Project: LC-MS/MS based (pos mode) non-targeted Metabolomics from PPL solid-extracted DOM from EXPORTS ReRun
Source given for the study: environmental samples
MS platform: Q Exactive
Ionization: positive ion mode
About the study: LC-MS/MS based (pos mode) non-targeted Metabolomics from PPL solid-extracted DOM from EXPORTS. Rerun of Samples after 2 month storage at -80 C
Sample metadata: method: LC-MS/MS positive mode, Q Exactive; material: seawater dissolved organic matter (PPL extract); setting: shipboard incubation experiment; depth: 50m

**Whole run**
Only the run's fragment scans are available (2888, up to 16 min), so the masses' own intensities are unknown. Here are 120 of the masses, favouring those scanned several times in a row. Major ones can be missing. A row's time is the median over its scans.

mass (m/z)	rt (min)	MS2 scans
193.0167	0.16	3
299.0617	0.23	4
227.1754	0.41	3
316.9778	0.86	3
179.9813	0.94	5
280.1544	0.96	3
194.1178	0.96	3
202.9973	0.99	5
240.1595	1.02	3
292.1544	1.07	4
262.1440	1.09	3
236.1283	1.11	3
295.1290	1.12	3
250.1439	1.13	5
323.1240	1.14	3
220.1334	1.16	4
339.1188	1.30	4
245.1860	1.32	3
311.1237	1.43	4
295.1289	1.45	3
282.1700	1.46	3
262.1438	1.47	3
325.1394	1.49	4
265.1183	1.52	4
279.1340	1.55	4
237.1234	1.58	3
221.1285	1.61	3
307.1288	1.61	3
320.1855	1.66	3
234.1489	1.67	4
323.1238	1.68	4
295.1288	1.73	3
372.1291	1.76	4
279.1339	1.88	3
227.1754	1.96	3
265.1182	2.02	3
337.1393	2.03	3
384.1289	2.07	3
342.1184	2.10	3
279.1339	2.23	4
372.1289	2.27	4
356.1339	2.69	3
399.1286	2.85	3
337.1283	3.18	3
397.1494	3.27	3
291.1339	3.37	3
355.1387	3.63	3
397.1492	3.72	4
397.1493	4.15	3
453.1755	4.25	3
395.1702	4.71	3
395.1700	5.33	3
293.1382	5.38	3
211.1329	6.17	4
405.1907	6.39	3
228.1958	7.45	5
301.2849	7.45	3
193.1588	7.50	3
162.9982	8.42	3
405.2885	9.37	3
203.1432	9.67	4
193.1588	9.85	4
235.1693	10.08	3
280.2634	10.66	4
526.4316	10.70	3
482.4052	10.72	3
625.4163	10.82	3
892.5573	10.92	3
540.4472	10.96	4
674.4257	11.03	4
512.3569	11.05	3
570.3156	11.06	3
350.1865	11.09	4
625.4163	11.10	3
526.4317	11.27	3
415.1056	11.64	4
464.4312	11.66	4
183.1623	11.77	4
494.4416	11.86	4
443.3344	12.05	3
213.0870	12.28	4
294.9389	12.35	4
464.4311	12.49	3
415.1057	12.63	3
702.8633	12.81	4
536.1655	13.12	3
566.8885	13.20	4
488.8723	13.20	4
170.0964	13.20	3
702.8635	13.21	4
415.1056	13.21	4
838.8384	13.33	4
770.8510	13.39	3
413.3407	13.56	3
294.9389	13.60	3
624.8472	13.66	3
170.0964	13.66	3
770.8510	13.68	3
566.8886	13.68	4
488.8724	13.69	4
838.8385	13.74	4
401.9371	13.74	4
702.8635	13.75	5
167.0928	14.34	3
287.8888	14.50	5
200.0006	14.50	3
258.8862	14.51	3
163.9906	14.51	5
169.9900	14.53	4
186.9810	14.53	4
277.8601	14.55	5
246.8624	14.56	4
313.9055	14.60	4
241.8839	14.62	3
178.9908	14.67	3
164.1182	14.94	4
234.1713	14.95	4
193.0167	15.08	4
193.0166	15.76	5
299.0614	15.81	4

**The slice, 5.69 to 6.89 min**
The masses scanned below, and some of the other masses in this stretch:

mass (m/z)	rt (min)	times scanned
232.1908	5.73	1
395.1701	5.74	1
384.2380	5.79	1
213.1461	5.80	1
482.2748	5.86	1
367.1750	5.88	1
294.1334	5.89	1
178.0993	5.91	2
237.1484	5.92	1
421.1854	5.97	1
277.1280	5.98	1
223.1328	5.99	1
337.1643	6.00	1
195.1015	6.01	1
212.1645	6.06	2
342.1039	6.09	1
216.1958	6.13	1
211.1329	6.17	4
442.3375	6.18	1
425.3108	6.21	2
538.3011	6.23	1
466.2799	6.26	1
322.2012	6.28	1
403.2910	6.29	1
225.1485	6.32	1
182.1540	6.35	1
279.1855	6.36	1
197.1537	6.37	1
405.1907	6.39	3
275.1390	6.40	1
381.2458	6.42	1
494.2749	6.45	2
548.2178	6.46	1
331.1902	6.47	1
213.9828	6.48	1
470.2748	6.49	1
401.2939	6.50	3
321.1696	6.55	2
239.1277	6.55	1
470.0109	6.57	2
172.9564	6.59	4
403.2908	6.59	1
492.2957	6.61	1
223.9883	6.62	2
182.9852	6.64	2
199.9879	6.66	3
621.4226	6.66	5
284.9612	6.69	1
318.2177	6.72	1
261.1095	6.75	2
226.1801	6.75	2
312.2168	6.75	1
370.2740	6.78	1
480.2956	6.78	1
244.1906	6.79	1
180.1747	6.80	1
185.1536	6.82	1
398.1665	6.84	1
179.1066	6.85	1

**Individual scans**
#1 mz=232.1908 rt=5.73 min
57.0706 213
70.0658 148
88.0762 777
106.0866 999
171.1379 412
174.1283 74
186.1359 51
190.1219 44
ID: Ion C12H26NO3+, likely [M+H]+ of C12H25NO3; structure open. Confidence 0.95.
Peaks:
- 57.0706 C4H9+
- 70.0658 C4H8N+
- 88.0762 C4H10NO+
- 106.0866 C4H12NO2+
- 171.1379 C10H19O2+
Structure candidates for C12H25NO3 [M+H]+, most likely first:
- N,N-bis(2-hydroxyethyl)octanamide, CCCCCCCC(=O)N(CCO)CCO: 23%
- 2-(2-hydroxyethylamino)ethyl octanoate, CCCCCCCC(=O)OCCNCCO: 20%
- something else: 57%

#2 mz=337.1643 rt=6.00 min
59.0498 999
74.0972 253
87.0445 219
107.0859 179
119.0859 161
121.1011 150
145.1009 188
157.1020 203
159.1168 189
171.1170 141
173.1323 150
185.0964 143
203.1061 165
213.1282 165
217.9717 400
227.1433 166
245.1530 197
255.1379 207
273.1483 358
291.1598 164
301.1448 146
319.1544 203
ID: Ion C18H25O6+, likely [M+H]+ of C18H24O6; structure open. Confidence 0.92.
Peaks:
- 59.0498 C3H7O+
- 87.0445 C4H7O2+
- 107.0859 C8H11+
- 119.0859 C9H11+
- 121.1011 C9H13+
- 145.1009 C11H13+
- 157.1020 C12H13+
- 159.1168 C12H15+
- 171.1170 C13H15+
- 173.1323 C13H17+
- 185.0964 C13H13O+
- 213.1282 C15H17O+
- 227.1433 C16H19O+
- 255.1379 C17H19O2+
- 291.1598 C17H23O4+
- 301.1448 C18H21O4+
- 319.1544 C18H23O5+

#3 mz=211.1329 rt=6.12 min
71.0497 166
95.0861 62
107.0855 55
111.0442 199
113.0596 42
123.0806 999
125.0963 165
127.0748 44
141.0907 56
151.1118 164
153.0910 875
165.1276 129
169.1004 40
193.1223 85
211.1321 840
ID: The ion is C12H19O3+. Confidence 1.00.
Peaks:
- 71.0497 C4H7O+
- 95.0861 C7H11+
- 107.0855 C8H11+
- 111.0442 C6H7O2+
- 113.0596 C6H9O2+
- 123.0806 C8H11O+
- 125.0963 C8H13O+
- 127.0748 C7H11O2+
- 141.0907 C8H13O2+
- 151.1118 C10H15O+
- 153.0910 C9H13O2+
- 165.1276 C11H17O+
- 193.1223 C12H17O2+
- 211.1321 C12H19O3+ precursor

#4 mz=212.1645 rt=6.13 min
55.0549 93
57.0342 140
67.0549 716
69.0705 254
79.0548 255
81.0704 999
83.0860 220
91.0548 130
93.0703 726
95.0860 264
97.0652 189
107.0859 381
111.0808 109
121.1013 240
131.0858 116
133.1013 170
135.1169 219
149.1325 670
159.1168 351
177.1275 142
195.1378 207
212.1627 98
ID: The ion is C12H22NO2+. Confidence 1.00.
Peaks:
- 55.0549 C4H7+
- 57.0342 C3H5O+
- 67.0549 C5H7+
- 69.0705 C5H9+
- 79.0548 C6H7+
- 81.0704 C6H9+
- 83.0860 C6H11+
- 91.0548 C7H7+
- 93.0703 C7H9+
- 95.0860 C7H11+
- 97.0652 C6H9O+
- 107.0859 C8H11+
- 111.0808 C7H11O+
- 121.1013 C9H13+
- 131.0858 C10H11+
- 133.1013 C10H13+
- 135.1169 C10H15+
- 149.1325 C11H17+
- 159.1168 C12H15+
- 177.1275 C12H17O+
- 195.1378 C12H19O2+
- 212.1627 C12H22NO2+ precursor

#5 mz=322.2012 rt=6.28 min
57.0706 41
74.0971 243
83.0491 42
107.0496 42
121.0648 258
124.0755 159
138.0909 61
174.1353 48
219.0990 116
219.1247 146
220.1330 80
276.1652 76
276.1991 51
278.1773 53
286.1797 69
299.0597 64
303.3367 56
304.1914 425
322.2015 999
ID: Ion C18H28NO4+, likely [M+H]+ of C18H27NO4; structure open. Confidence 0.89.
Peaks:
- 57.0706 C4H9+
- 74.0971 C4H12N+
- 83.0491 C5H7O+
- 107.0496 C7H7O+
- 121.0648 C8H9O+
- 124.0755 C7H10NO+
- 138.0909 C8H12NO+
- 220.1330 C13H18NO2+
- 304.1914 C18H26NO3+
- 322.2015 C18H28NO4+ precursor

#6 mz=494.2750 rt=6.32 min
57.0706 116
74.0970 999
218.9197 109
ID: The ion is C26H40NO8+. Confidence 0.93.
Peaks:
- 57.0706 C4H9+
- 74.0970 C4H12N+
Structure candidates for C26H39NO8 [M+H]+, most likely first:
- CCC(C)NC(Cc1ccc(OC(=O)C(C)C)c(OC(=O)C(C)C)c1)(OC(=O)C(C)(C)C)C(=O)O: 10%
- something else: 90%

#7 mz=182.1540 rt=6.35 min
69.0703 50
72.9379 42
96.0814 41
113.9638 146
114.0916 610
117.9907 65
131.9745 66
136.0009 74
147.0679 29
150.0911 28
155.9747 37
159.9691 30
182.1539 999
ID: The ion is C11H20NO+. Confidence 0.91.
Peaks:
- 69.0703 C5H9+
- 96.0814 C6H10N+
- 114.0916 C6H12NO+
- 182.1539 C11H20NO+ precursor
Structure candidates, most likely first:
- N-cyclopentylcyclopentanecarboxamide, O=C(NC1CCCC1)C1CCCC1 as [M+H]+: 12%
- 1-cyclopentylazepan-2-one, O=C1CCCCCN1C1CCCC1 as [M+H]+: 8%
- 6-(cyclopentylamino)hexanoic acid, O=C(O)CCCCCNC1CCCC1 as [M+H-H2O]+: 3%
- something else: 77%

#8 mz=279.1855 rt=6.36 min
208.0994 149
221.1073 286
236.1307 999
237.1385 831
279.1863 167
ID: Ion C19H23N2+, likely [M+H]+ of C19H22N2; structure open. Confidence 0.90.
Peaks:
- 208.0994 C14H12N2+•
- 221.1073 C15H13N2+
- 236.1307 C16H16N2+•
- 237.1385 C16H17N2+
- 279.1863 C19H23N2+ precursor
Structure candidates for C19H22N2 [M+H]+, most likely first:
- CCN(c1ccc(-c2cc3ccccc3[nH]2)cc1)C(C)C (in silico): 10%
- something else: 90%

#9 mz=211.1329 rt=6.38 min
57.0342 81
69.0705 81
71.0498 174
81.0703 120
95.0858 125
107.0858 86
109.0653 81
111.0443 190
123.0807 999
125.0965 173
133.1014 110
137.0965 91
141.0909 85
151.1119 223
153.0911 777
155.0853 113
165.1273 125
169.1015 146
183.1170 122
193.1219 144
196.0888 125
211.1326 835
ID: The ion is C12H19O3+. Confidence 1.00.
Peaks:
- 57.0342 C3H5O+
- 69.0705 C5H9+
- 71.0498 C4H7O+
- 81.0703 C6H9+
- 95.0858 C7H11+
- 107.0858 C8H11+
- 109.0653 C7H9O+
- 111.0443 C6H7O2+
- 123.0807 C8H11O+
- 125.0965 C8H13O+
- 133.1014 C10H13+
- 137.0965 C9H13O+
- 141.0909 C8H13O2+
- 151.1119 C10H15O+
- 153.0911 C9H13O2+
- 165.1273 C11H17O+
- 193.1219 C12H17O2+
- 211.1326 C12H19O3+ precursor

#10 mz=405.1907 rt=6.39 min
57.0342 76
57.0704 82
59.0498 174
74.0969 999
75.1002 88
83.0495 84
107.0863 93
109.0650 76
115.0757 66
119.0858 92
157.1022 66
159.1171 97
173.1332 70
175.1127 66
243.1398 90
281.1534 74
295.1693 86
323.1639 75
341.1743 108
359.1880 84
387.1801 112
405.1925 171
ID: Ion C22H29O7+, likely [M+H]+ of C22H28O7; structure open. Much of the strong signal is not assigned to this ion.

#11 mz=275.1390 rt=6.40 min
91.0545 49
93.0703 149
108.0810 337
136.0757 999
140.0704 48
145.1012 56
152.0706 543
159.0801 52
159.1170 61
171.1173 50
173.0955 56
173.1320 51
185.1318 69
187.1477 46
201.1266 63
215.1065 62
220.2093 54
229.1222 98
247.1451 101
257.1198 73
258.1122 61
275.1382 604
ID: Precursor loses CO to 247.1451. Ranked ion formulas (unconfirmed): C15H19N2O3+ 0.94. Top candidate: [M+H]+ of C15H18N2O3. Assuming C15H19N2O3+: fragments: 247.1451 C14H19N2O2+, 215.1065 C14H15O2+, 171.1173 C13H15+, 159.1170 C12H15+, 159.0801 C11H11O+, 152.0706 C8H10NO2+, 145.1012 C11H13+, 140.0704 C7H10NO2+, 136.0757 C8H10NO+, 108.0810 C7H10N+, 93.0703 C7H9+, 91.0545 C7H7+. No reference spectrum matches.

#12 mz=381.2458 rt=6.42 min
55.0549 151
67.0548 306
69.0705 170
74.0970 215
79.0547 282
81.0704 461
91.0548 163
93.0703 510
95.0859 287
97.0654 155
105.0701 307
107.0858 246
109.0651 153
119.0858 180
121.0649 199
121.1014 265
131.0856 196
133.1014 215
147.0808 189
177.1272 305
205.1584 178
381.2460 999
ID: By mass alone: 133.1014 C10H13+, 131.0856 C10H11+, 121.1014 C9H13+, 121.0649 C8H9O+, 119.0858 C9H11+, 109.0651 C7H9O+, 107.0858 C8H11+, 105.0701 C8H9+, 97.0654 C6H9O+, 95.0859 C7H11+, 93.0703 C7H9+, 91.0548 C7H7+, 81.0704 C6H9+, 79.0547 C6H7+, 74.0970 C4H12N+, 69.0705 C5H9+, 67.0548 C5H7+, 55.0549 C4H7+. No confident formula. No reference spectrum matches.

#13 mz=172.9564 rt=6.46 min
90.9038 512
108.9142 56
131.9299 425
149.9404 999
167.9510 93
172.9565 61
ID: Reads as inorganic or metal-containing ion. Confidence 0.80.

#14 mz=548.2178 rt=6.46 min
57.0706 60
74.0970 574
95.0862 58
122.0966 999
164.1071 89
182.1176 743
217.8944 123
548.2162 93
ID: Ranked ion formulas (unconfirmed): C20H38NO16+ 0.64; C33H30N3O5+ 0.15. Assuming C20H38NO16+: peaks explained: 182.1176 C10H16NO2+, 164.1071 C10H14NO+, 122.0966 C8H12N+, 95.0862 C7H11+, 74.0970 C4H12N+, 57.0706 C4H9+. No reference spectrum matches.

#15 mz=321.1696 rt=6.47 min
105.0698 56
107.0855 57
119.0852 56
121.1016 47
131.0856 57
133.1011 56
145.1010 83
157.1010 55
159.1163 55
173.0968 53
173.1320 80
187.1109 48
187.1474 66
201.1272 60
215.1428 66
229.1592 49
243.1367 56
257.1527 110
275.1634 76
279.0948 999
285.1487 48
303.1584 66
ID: The ion is C18H25O5+. A better scan would help confirm this. Much of the strong signal is not assigned to this ion.

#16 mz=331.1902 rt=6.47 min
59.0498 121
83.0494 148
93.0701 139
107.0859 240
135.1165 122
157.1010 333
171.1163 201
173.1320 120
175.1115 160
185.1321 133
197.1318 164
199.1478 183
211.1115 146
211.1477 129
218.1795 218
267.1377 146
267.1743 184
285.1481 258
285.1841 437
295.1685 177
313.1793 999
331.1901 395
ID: The ion is C20H27O4+. Confidence 1.00.
Peaks:
- 59.0498 C3H7O+
- 83.0494 C5H7O+
- 93.0701 C7H9+
- 107.0859 C8H11+
- 135.1165 C10H15+
- 157.1010 C12H13+
- 175.1115 C12H15O+
- 185.1321 C14H17+
- 199.1478 C15H19+
- 211.1115 C15H15O+
- 267.1743 C19H23O+
- 331.1901 C20H27O4+ precursor

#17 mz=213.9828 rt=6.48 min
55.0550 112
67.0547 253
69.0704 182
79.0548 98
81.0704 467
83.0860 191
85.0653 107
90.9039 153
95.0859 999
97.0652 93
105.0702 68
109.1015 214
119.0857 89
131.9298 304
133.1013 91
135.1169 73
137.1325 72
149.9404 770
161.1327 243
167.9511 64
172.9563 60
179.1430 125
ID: Reads as iron adduct ion (FeC6H9N3Cl+). Confidence 0.67.

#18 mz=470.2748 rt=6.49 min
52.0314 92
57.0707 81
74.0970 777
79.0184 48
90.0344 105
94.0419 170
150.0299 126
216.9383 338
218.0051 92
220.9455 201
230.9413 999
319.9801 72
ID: By mass alone: 150.0299 C6H4N3O2+, 90.0344 C6H4N+, 74.0970 C4H12N+. No confident formula. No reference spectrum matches.

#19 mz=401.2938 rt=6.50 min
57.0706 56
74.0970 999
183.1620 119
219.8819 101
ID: By mass alone: 74.0970 C4H12N+, 57.0706 C4H9+. No confident formula. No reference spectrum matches.

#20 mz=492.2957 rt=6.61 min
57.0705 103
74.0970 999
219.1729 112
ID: Ion formula probably C27H42NO7+. Confidence 0.51.
Peaks:
- 57.0705 C4H9+
- 74.0970 C4H12N+

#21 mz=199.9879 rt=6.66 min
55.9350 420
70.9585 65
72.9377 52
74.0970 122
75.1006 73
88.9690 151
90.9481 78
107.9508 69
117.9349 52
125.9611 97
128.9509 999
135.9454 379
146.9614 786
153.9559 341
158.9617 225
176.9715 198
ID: Reads as inorganic or metal-containing ion. Confidence 0.80.

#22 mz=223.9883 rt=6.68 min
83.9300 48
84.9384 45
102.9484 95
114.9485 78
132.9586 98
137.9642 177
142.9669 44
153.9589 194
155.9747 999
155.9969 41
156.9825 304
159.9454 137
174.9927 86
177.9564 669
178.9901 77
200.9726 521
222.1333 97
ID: Reads as inorganic or metal-containing ion. Confidence 0.80.

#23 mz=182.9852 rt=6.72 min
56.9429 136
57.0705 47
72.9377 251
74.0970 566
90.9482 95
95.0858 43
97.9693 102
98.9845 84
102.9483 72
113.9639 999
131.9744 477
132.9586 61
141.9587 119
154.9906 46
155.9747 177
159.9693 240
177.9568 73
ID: Reads as inorganic or metal-containing ion. Confidence 0.80.

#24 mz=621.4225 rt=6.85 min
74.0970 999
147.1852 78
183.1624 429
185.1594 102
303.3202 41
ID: By mass alone: 74.0970 C4H12N+. Ranked ion formulas (unconfirmed): C33H57N4O7+ 0.09. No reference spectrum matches.

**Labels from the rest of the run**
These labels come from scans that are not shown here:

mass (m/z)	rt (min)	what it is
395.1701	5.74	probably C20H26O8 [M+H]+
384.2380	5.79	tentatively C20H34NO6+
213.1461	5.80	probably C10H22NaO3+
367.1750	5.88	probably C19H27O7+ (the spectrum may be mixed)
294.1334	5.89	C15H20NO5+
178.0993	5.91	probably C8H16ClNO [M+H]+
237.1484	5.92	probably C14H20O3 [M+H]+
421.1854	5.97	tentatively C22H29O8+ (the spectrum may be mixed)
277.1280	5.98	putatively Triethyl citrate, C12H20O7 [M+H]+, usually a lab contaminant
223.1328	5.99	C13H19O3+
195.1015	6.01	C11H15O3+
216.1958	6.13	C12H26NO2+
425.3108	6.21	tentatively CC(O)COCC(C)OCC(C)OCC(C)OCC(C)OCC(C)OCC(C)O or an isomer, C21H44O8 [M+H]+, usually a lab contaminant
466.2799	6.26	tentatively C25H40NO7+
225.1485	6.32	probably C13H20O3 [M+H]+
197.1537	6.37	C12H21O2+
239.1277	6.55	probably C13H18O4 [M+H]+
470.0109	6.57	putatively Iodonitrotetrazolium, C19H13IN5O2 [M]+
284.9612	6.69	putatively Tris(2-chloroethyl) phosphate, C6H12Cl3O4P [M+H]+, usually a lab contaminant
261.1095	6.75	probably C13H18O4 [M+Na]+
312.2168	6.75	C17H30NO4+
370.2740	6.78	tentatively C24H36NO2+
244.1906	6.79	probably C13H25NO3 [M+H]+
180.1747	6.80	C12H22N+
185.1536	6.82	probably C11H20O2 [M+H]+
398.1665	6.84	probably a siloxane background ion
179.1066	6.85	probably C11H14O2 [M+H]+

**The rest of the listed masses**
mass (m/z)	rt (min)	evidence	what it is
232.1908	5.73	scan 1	probably C12H25NO3 [M+H]+
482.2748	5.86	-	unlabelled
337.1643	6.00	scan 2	probably C18H24O6 [M+H]+
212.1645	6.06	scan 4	C12H22NO2+
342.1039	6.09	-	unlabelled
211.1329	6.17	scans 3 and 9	C12H19O3+
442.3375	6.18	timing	probably [M+NH4]+ of the molecule that gives 425.3108 (tentatively CC(O)COCC(C)OCC(C)OCC(C)OCC(C)OCC(C)OCC(C)O or an isomer), usually a lab contaminant
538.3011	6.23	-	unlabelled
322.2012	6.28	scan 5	probably C18H27NO4 [M+H]+
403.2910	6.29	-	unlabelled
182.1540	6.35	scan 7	C11H20NO+
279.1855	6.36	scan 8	probably C19H22N2 [M+H]+
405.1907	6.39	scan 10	probably C22H28O7 [M+H]+ (the spectrum may be mixed)
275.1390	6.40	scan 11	unlabelled
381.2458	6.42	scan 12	unlabelled
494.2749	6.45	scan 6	C26H40NO8+
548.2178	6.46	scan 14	unlabelled
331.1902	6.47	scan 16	C20H27O4+
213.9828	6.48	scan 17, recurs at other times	probably an iron adduct ion (perhaps background, or a peak's tail)
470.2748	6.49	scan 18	unlabelled
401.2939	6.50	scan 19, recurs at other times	unlabelled (perhaps background, or a peak's tail)
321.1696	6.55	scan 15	probably C18H25O5+ (the spectrum may be mixed)
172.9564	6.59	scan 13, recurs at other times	probably an inorganic or metal-containing ion (perhaps background, or a peak's tail)
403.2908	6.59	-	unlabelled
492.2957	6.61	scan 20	tentatively C27H42NO7+
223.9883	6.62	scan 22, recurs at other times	probably an inorganic or metal-containing ion (perhaps background, or a peak's tail)
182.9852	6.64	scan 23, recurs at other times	probably an inorganic or metal-containing ion (perhaps background, or a peak's tail)
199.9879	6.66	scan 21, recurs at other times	probably an inorganic or metal-containing ion (perhaps background, or a peak's tail)
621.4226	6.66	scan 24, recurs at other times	unlabelled (perhaps background, or a peak's tail)
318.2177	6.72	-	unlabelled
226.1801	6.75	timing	probably [M+H-H2O]+ of the molecule that gives 244.1906 (C13H25NO3)
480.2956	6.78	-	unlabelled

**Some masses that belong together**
- At 6.21 min, 2 masses probably come from one molecule, tentatively CC(O)COCC(C)OCC(C)OCC(C)OCC(C)OCC(C)OCC(C)O or an isomer (C21H44O8), usually a lab contaminant: 425.3108 [M+H]+ and 442.3375 [M+NH4]+.
- At 6.79 min, 2 masses probably come from one molecule, C13H25NO3: 244.1906 [M+H]+ and 226.1801 [M+H-H2O]+.